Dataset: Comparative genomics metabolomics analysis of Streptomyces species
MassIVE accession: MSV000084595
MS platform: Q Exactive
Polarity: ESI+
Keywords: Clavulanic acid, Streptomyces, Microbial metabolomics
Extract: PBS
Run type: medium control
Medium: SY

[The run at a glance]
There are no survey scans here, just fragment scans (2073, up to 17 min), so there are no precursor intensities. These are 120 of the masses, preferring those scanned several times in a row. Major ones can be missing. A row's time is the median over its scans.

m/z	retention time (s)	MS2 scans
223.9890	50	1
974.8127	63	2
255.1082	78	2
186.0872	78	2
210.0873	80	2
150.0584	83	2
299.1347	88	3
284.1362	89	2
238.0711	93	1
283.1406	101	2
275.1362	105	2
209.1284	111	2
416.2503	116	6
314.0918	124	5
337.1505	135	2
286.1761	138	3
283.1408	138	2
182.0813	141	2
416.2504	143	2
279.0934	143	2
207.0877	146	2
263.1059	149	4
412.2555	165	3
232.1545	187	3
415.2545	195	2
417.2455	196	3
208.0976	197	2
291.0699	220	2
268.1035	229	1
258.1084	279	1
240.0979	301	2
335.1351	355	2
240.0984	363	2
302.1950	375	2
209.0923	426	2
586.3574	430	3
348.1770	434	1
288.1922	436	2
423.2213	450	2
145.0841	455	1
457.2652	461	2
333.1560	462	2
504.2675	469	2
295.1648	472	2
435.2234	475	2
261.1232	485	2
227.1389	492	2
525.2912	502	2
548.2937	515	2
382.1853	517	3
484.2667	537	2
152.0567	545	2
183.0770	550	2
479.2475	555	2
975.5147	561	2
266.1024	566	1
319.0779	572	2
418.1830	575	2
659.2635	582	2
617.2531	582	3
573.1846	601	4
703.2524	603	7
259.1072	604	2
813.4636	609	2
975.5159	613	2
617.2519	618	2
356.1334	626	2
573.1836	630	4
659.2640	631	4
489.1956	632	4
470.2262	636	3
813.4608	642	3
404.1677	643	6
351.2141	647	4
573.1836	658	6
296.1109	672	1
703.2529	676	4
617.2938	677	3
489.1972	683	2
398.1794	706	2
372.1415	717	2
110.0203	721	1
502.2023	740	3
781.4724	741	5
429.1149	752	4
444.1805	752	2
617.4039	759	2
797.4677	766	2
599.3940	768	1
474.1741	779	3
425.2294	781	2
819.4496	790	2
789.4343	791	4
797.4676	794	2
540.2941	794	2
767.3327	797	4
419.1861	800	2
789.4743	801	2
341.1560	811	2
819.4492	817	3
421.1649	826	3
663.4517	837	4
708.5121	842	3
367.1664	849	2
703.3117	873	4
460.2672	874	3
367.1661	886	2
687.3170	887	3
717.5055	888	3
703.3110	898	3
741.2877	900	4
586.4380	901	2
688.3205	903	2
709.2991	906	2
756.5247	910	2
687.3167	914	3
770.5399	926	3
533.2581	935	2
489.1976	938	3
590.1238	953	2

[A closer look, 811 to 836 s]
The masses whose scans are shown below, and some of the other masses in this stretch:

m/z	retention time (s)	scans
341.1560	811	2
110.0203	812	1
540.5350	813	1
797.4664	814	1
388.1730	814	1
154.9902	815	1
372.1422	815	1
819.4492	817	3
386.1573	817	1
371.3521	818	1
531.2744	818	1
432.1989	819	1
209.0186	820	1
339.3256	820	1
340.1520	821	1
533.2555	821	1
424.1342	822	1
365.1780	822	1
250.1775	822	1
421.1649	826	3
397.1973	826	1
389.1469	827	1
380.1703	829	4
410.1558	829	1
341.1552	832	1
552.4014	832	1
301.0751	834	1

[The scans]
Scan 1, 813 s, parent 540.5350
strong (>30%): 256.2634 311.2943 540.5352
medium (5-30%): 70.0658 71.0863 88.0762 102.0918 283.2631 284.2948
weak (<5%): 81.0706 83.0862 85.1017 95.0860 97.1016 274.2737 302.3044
Composition C34H70NO3+; not identified further. Estimated probability 0.99.
Peaks: 540.5352 precursor; 311.2943 C20H39O2+; 284.2948 C18H38NO+; 283.2631 C18H35O2+; 274.2737 C16H36NO2+; 256.2634 C16H34NO+; 102.0918 C5H12NO+; 95.0860 C7H11+; 88.0762 C4H10NO+; 85.1017 C6H13+; 83.0862 C6H11+; 81.0706 C6H9+; 71.0863 C5H11+; 70.0658 C4H8N+

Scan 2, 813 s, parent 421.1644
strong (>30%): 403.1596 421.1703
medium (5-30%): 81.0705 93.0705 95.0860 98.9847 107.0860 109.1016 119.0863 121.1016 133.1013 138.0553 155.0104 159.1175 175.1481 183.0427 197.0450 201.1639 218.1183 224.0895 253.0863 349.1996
By mass alone: 159.1175 C12H15+, 138.0553 C7H8NO2+, 133.1013 C10H13+, 121.1016 C9H13+, 119.0863 C9H11+, 109.1016 C8H13+, 107.0860 C8H11+, 95.0860 C7H11+, 93.0705 C7H9+, 81.0705 C6H9+.

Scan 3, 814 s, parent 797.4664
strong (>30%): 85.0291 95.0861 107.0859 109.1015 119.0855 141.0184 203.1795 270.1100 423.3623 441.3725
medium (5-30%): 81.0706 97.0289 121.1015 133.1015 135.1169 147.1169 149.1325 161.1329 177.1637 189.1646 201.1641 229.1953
[M+H]+ of C42H68O14; a weak lead is Soyasaponin III, CC1(C)CC(O)C2(C)CCC3(C)C(=CCC4C5(C)CCC(OC6OC(C(=O)O)C(O)C(O)C6OC6OC(CO)C(O)C(O)C6O)C(C)(CO)C5CCC43C)C2C1 or something close to it. Estimated probability 0.52.
Peaks: 441.3725 C30H49O2+; 423.3623 C30H47O+; 270.1100 C13H18O6+•; 229.1953 C17H25+; 203.1795 C15H23+; 201.1641 C15H21+; 189.1646 C14H21+; 177.1637 C13H21+; 161.1329 C12H17+; 149.1325 C11H17+; 147.1169 C11H15+; 141.0184 C6H5O4+; 135.1169 C10H15+; 133.1015 C10H13+; 121.1015 C9H13+; 119.0855 C9H11+; 109.1015 C8H13+; 107.0859 C8H11+; 97.0289 C5H5O2+; 95.0861 C7H11+; 85.0291 C4H5O2+; 81.0706 C6H9+
Possible structures for C42H68O14 [M+H]+ (probability): 0.29 Soyasaponin III, CC1(C)CC(O)C2(C)CCC3(C)C(=CCC4C5(C)CCC(OC6OC(C(=O)O)C(O)C(O)C6OC6OC(CO)C(O)C(O)C6O)C(C)(CO)C5CCC43C)C2C1; 0.71 none of these

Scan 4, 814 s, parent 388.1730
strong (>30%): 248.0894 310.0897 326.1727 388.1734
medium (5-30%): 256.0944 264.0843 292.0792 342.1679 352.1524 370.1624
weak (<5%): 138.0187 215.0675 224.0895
Ion C19H27NNaO6+, likely [M+Na]+ of C19H27NO6; structure open. Estimated probability 0.97.
Peaks: 388.1734 precursor; 370.1624 C19H25NNaO5+ (loss of H2O); 342.1679 C18H25NNaO4+ (loss of CH2O2); 326.1727 C18H25NNaO3+ (loss of CH2O3); 292.0792 C12H15NNaO6+ (loss of C7H12); 264.0843 C11H15NNaO5+; 256.0944 C13H15NNaO3+; 248.0894 C11H15NNaO4+; 224.0895 C9H15NNaO4+; 215.0675 C11H12NaO3+; 138.0187 C6H4NO3+
Possible structures for C19H27NO6 [M+Na]+ (probability): 0.44 Harzianic acid, CCCC=CC=CC(O)=C1C(=O)C(CC(O)(C(=O)O)C(C)C)N(C)C1=O; 0.03 CCCC=CC=CC(O)=C1C(=O)NC(CC(O)(C(=O)O)C(C)CC)C1=O (in silico); 0.53 none of these

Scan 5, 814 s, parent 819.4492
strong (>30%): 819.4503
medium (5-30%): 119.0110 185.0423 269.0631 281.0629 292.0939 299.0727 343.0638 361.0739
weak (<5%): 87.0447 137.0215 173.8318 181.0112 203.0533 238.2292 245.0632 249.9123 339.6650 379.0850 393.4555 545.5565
Comes out with scan 3, and together they fit one molecule, C42H68O14, as [M+H]+ there and [M+Na]+ here. So this ion is probably C42H68NaO14+.
Peaks: 819.4503 precursor; 379.0850 C12H20NaO12+; 361.0739 C12H18NaO11+; 343.0638 C12H16NaO10+; 292.0939 C15H16O6+•; 281.0629 C11H14NaO7+; 269.0631 C10H14NaO7+; 245.0632 C8H14NaO7+; 203.0533 C6H12NaO6+; 185.0423 C6H10NaO5+; 181.0112 C6H6NaO5+; 137.0215 C5H6NaO3+; 119.0110 C5H4NaO2+; 87.0447 C4H7O2+
Possible structures for C42H68O14 [M+Na]+ (probability): 0.47 Soyasaponin III, CC1(C)CC(O)C2(C)CCC3(C)C(=CCC4C5(C)CCC(OC6OC(C(=O)O)C(O)C(O)C6OC6OC(CO)C(O)C(O)C6O)C(C)(CO)C5CCC43C)C2C1; 0.05 CC1(C)CCC2(CO)C(O)CC3(C)C(=CCC4C5(C)CCC(OC6OC(C(=O)O)C(O)C(O)C6OC6OC(CO)C(O)C(O)C6O)C(C)(C)C5CCC43C)C2C1; 0.04 CC1(C)CCC2(C(=O)O)CCC3(C)C(CCC4C5(C)CCCC(C)(OC6OC(C(=O)O)C(O)C(O)C6OC6OC(CO)C(O)C(O)C6O)C5CCC43C)C2(C)C1; 0.44 none of these

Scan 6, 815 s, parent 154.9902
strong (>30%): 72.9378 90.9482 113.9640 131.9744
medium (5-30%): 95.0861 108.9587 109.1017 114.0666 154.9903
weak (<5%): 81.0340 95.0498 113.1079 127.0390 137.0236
Likely inorganic or metal-containing ion. Estimated probability 0.80.

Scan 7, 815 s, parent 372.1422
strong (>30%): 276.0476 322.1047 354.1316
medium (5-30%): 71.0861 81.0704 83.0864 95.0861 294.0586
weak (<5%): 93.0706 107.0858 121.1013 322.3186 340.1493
Tentative formulas, best first: C18H23NNaO6+ 0.50; C13H27NO9P+ 0.24; C15H27KNO7+ 0.23. The first would be C18H23NO6 as [M+Na]+. Under C18H23NNaO6+: assigned product ions: 354.1316 C18H21NNaO5+, 276.0476 C11H11NNaO6+, 95.0861 C7H11+, 83.0864 C6H11+, 81.0704 C6H9+, 71.0861 C5H11+. Mass differences fit H2O to 354.1316.

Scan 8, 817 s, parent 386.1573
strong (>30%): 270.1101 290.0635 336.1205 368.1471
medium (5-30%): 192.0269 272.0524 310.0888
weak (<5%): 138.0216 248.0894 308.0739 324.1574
Best ion formula, uncertain: C19H25NNaO6+. Another ion of the same compound would help confirm this. Estimated probability 0.62.
Peaks: 368.1471 C19H23NNaO5+ (loss of H2O); 290.0635 C12H13NNaO6+ (loss of C7H12); 272.0524 C12H11NNaO5+; 270.1101 C14H17NNaO3+; 192.0269 C7H7NNaO4+

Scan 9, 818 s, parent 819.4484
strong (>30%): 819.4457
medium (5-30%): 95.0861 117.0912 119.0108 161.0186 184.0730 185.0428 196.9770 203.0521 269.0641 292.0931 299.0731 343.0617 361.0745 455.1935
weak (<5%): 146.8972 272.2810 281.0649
Elutes with scan 3, and together they fit one molecule, C42H68O14, as [M+H]+ there and [M+Na]+ here. Going by this scan only: By mass alone: 117.0912 C6H13O2+, 95.0861 C7H11+.

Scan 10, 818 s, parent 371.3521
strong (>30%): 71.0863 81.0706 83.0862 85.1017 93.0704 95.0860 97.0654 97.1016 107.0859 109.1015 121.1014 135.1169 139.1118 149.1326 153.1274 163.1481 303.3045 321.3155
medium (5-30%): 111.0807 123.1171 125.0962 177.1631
Ion C23H47O3+, likely [M+H]+ of C23H46O3; structure open. Estimated probability 0.95. Likely class: Fatty Acyls.
Peaks: 321.3155 C22H41O+; 303.3045 C22H39+; 177.1631 C13H21+; 163.1481 C12H19+; 153.1274 C10H17O+; 149.1326 C11H17+; 139.1118 C9H15O+; 135.1169 C10H15+; 125.0962 C8H13O+; 123.1171 C9H15+; 121.1014 C9H13+; 111.0807 C7H11O+; 109.1015 C8H13+; 107.0859 C8H11+; 97.1016 C7H13+; 97.0654 C6H9O+; 95.0860 C7H11+; 93.0704 C7H9+; 85.1017 C6H13+; 83.0862 C6H11+; 81.0706 C6H9+; 71.0863 C5H11+
Possible structures for C23H46O3 [M+H]+ (probability): 0.05 methyl 12-hydroxydocosanoate, CCCCCCCCCCC(O)CCCCCCCCCCC(=O)OC; 0.04 methyl 11-hydroxydocosanoate, CCCCCCCCCCCC(O)CCCCCCCCCC(=O)OC; 0.04 methyl 10-hydroxydocosanoate, CCCCCCCCCCCCC(O)CCCCCCCCC(=O)OC; 0.03 methyl 5-hydroxydocosanoate, CCCCCCCCCCCCCCCCCC(O)CCCC(=O)OC; 0.84 none of these

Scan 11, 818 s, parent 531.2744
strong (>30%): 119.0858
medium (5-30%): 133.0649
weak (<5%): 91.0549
Tentative formulas, best first: C28H44NaO6S+ 0.22. By mass alone: 119.0858 C9H11+.

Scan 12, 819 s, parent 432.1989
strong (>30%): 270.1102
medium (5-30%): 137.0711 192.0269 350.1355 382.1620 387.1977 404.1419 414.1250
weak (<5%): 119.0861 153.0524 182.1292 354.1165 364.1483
Tentative formulas, best first: C19H34N3O4S2+ 0.09. By mass alone: 137.0711 C7H9N2O+.

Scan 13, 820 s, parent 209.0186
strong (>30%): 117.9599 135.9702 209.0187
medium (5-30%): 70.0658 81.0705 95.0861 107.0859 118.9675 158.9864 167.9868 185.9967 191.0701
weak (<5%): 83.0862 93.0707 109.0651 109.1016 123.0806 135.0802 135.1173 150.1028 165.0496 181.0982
Not annotated.

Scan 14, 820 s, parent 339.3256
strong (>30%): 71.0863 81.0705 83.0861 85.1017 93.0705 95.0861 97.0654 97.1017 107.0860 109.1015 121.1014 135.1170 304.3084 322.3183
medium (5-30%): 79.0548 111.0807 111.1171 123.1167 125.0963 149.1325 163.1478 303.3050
Tentatively the lipid FA 18:1 ester of butanol (C22H42O2, [M+H]+). Estimated probability 0.61.
Peaks: 303.3050 C22H39+ (loss of 2 H2O); 163.1478 C12H19+; 149.1325 C11H17+; 135.1170 C10H15+; 125.0963 C8H13O+; 123.1167 C9H15+; 121.1014 C9H13+; 111.1171 C8H15+; 111.0807 C7H11O+; 109.1015 C8H13+; 107.0860 C8H11+; 97.1017 C7H13+; 97.0654 C6H9O+; 95.0861 C7H11+; 93.0705 C7H9+; 85.1017 C6H13+; 83.0861 C6H11+; 81.0705 C6H9+; 79.0548 C6H7+; 71.0863 C5H11+

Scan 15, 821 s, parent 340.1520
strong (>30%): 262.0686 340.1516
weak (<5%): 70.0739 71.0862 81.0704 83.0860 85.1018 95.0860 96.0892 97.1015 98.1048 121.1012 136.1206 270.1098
Best ion formula, uncertain: C18H23NNaO4+. Another ion of the same compound would help confirm this.

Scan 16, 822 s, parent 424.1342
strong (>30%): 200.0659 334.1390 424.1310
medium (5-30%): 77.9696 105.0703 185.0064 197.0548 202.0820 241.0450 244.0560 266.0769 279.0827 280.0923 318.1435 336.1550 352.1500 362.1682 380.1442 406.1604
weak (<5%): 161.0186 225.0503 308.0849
Mass differences fit CO2 to 380.1442. By mass alone: 105.0703 C8H9+.

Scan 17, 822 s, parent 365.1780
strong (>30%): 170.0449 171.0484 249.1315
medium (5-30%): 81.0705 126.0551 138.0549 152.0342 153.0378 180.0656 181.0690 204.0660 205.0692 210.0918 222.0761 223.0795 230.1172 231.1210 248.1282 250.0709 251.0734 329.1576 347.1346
Mass differences fit 2 H2O to 329.1576. By mass alone: 138.0549 C7H8NO2+, 126.0551 C6H8NO2+, 81.0705 C6H9+.

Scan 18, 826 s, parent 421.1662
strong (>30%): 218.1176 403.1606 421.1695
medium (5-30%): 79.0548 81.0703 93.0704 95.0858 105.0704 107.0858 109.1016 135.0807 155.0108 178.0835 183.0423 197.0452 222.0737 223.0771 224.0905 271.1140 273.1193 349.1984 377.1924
By mass alone: 135.0807 C9H11O+, 109.1016 C8H13+, 107.0858 C8H11+, 105.0704 C8H9+, 95.0858 C7H11+, 93.0704 C7H9+, 81.0703 C6H9+, 79.0548 C6H7+.

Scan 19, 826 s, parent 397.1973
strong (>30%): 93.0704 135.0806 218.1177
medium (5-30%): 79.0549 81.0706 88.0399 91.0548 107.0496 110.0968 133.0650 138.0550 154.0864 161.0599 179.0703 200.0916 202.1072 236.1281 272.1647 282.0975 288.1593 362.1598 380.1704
Ion C19H29N2O7+, likely [M+NH4]+ of C19H25NO7; structure open. Estimated probability 0.86.
Peaks: 380.1704 C19H26NO7+ (loss of NH3); 362.1598 C19H24NO6+ (loss of H2O + NH3); 288.1593 C17H22NO3+; 282.0975 C13H16NO6+; 272.1647 C17H22NO2+; 236.1281 C13H18NO3+; 218.1177 C13H16NO2+; 202.1072 C9H16NO4+; 200.0916 C9H14NO4+; 179.0703 C10H11O3+; 161.0599 C10H9O2+; 154.0864 C8H12NO2+; 138.0550 C7H8NO2+; 135.0806 C9H11O+; 133.0650 C9H9O+; 110.0968 C7H12N+; 107.0496 C7H7O+; 93.0704 C7H9+; 91.0548 C7H7+; 88.0399 C3H6NO2+; 81.0706 C6H9+; 79.0549 C6H7+

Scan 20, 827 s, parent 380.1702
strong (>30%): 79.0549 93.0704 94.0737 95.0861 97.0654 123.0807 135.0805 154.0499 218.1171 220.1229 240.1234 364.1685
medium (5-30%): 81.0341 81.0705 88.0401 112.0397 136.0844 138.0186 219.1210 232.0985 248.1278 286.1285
Ion C19H26NO7+, likely [M+H]+ of C19H25NO7; structure open. Estimated probability 0.88.
Peaks: 286.1285 C13H20NO6+ (loss of C6H6O); 248.1278 C14H18NO3+; 240.1234 C12H18NO4+; 218.1171 C13H16NO2+; 154.0499 C7H8NO3+; 138.0186 C6H4NO3+; 135.0805 C9H11O+; 123.0807 C8H11O+; 112.0397 C5H6NO2+; 97.0654 C6H9O+; 95.0861 C7H11+; 93.0704 C7H9+; 88.0401 C3H6NO2+; 81.0705 C6H9+; 81.0341 C5H5O+; 79.0549 C6H7+

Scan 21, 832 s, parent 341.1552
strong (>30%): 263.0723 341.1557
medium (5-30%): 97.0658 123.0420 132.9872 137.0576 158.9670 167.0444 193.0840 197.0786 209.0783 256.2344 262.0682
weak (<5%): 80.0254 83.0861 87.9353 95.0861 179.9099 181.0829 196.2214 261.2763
By mass alone: 95.0861 C7H11+, 83.0861 C6H11+.

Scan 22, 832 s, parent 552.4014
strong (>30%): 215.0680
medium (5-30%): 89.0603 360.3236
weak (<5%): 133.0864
Tentative formulas, best first: C28H59NO7P+ 0.63. The first would be C28H58NO7P as [M+H]+. By mass alone: 89.0603 C4H9O2+.

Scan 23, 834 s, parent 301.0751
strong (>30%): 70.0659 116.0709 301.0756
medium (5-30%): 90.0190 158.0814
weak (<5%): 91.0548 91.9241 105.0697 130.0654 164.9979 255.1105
By mass alone: 70.0659 C4H8N+.

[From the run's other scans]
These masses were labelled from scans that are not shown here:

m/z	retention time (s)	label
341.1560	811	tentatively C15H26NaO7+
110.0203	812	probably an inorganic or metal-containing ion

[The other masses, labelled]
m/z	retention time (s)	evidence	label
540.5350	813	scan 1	C34H70NO3+
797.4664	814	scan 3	tentatively Soyasaponin III or an isomer, C42H68O14 [M+H]+
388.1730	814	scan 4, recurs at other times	probably C19H27NO6 [M+Na]+ (perhaps background, or a peak's tail)
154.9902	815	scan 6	probably an inorganic or metal-containing ion
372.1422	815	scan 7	not assigned
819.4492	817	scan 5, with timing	probably [M+Na]+ of the molecule that gives 797.4664 (tentatively Soyasaponin III or an isomer)
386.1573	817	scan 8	tentatively C19H25NNaO6+
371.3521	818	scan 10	probably C23H46O3 [M+H]+
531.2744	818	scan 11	not assigned
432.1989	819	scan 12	not assigned
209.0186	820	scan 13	not assigned
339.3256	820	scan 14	tentatively FA 18:1 ester of butanol, C22H42O2 [M+H]+
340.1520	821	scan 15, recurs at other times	tentatively C18H23NNaO4+ (perhaps background, or a peak's tail)
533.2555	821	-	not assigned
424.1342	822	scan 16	not assigned
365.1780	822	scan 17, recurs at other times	not assigned (perhaps background, or a peak's tail)
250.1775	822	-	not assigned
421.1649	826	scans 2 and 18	not assigned
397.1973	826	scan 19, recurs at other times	probably C19H25NO7 [M+NH4]+ (perhaps background, or a peak's tail)
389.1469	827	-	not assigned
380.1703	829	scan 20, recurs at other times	probably C19H25NO7 [M+H]+ (perhaps background, or a peak's tail)
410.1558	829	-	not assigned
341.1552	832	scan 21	not assigned
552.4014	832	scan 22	not assigned
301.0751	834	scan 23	not assigned

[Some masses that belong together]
- At 814 s, 2 masses probably come from one molecule, tentatively Soyasaponin III or an isomer (C42H68O14): 797.4664 [M+H]+ and 819.4492 [M+Na]+.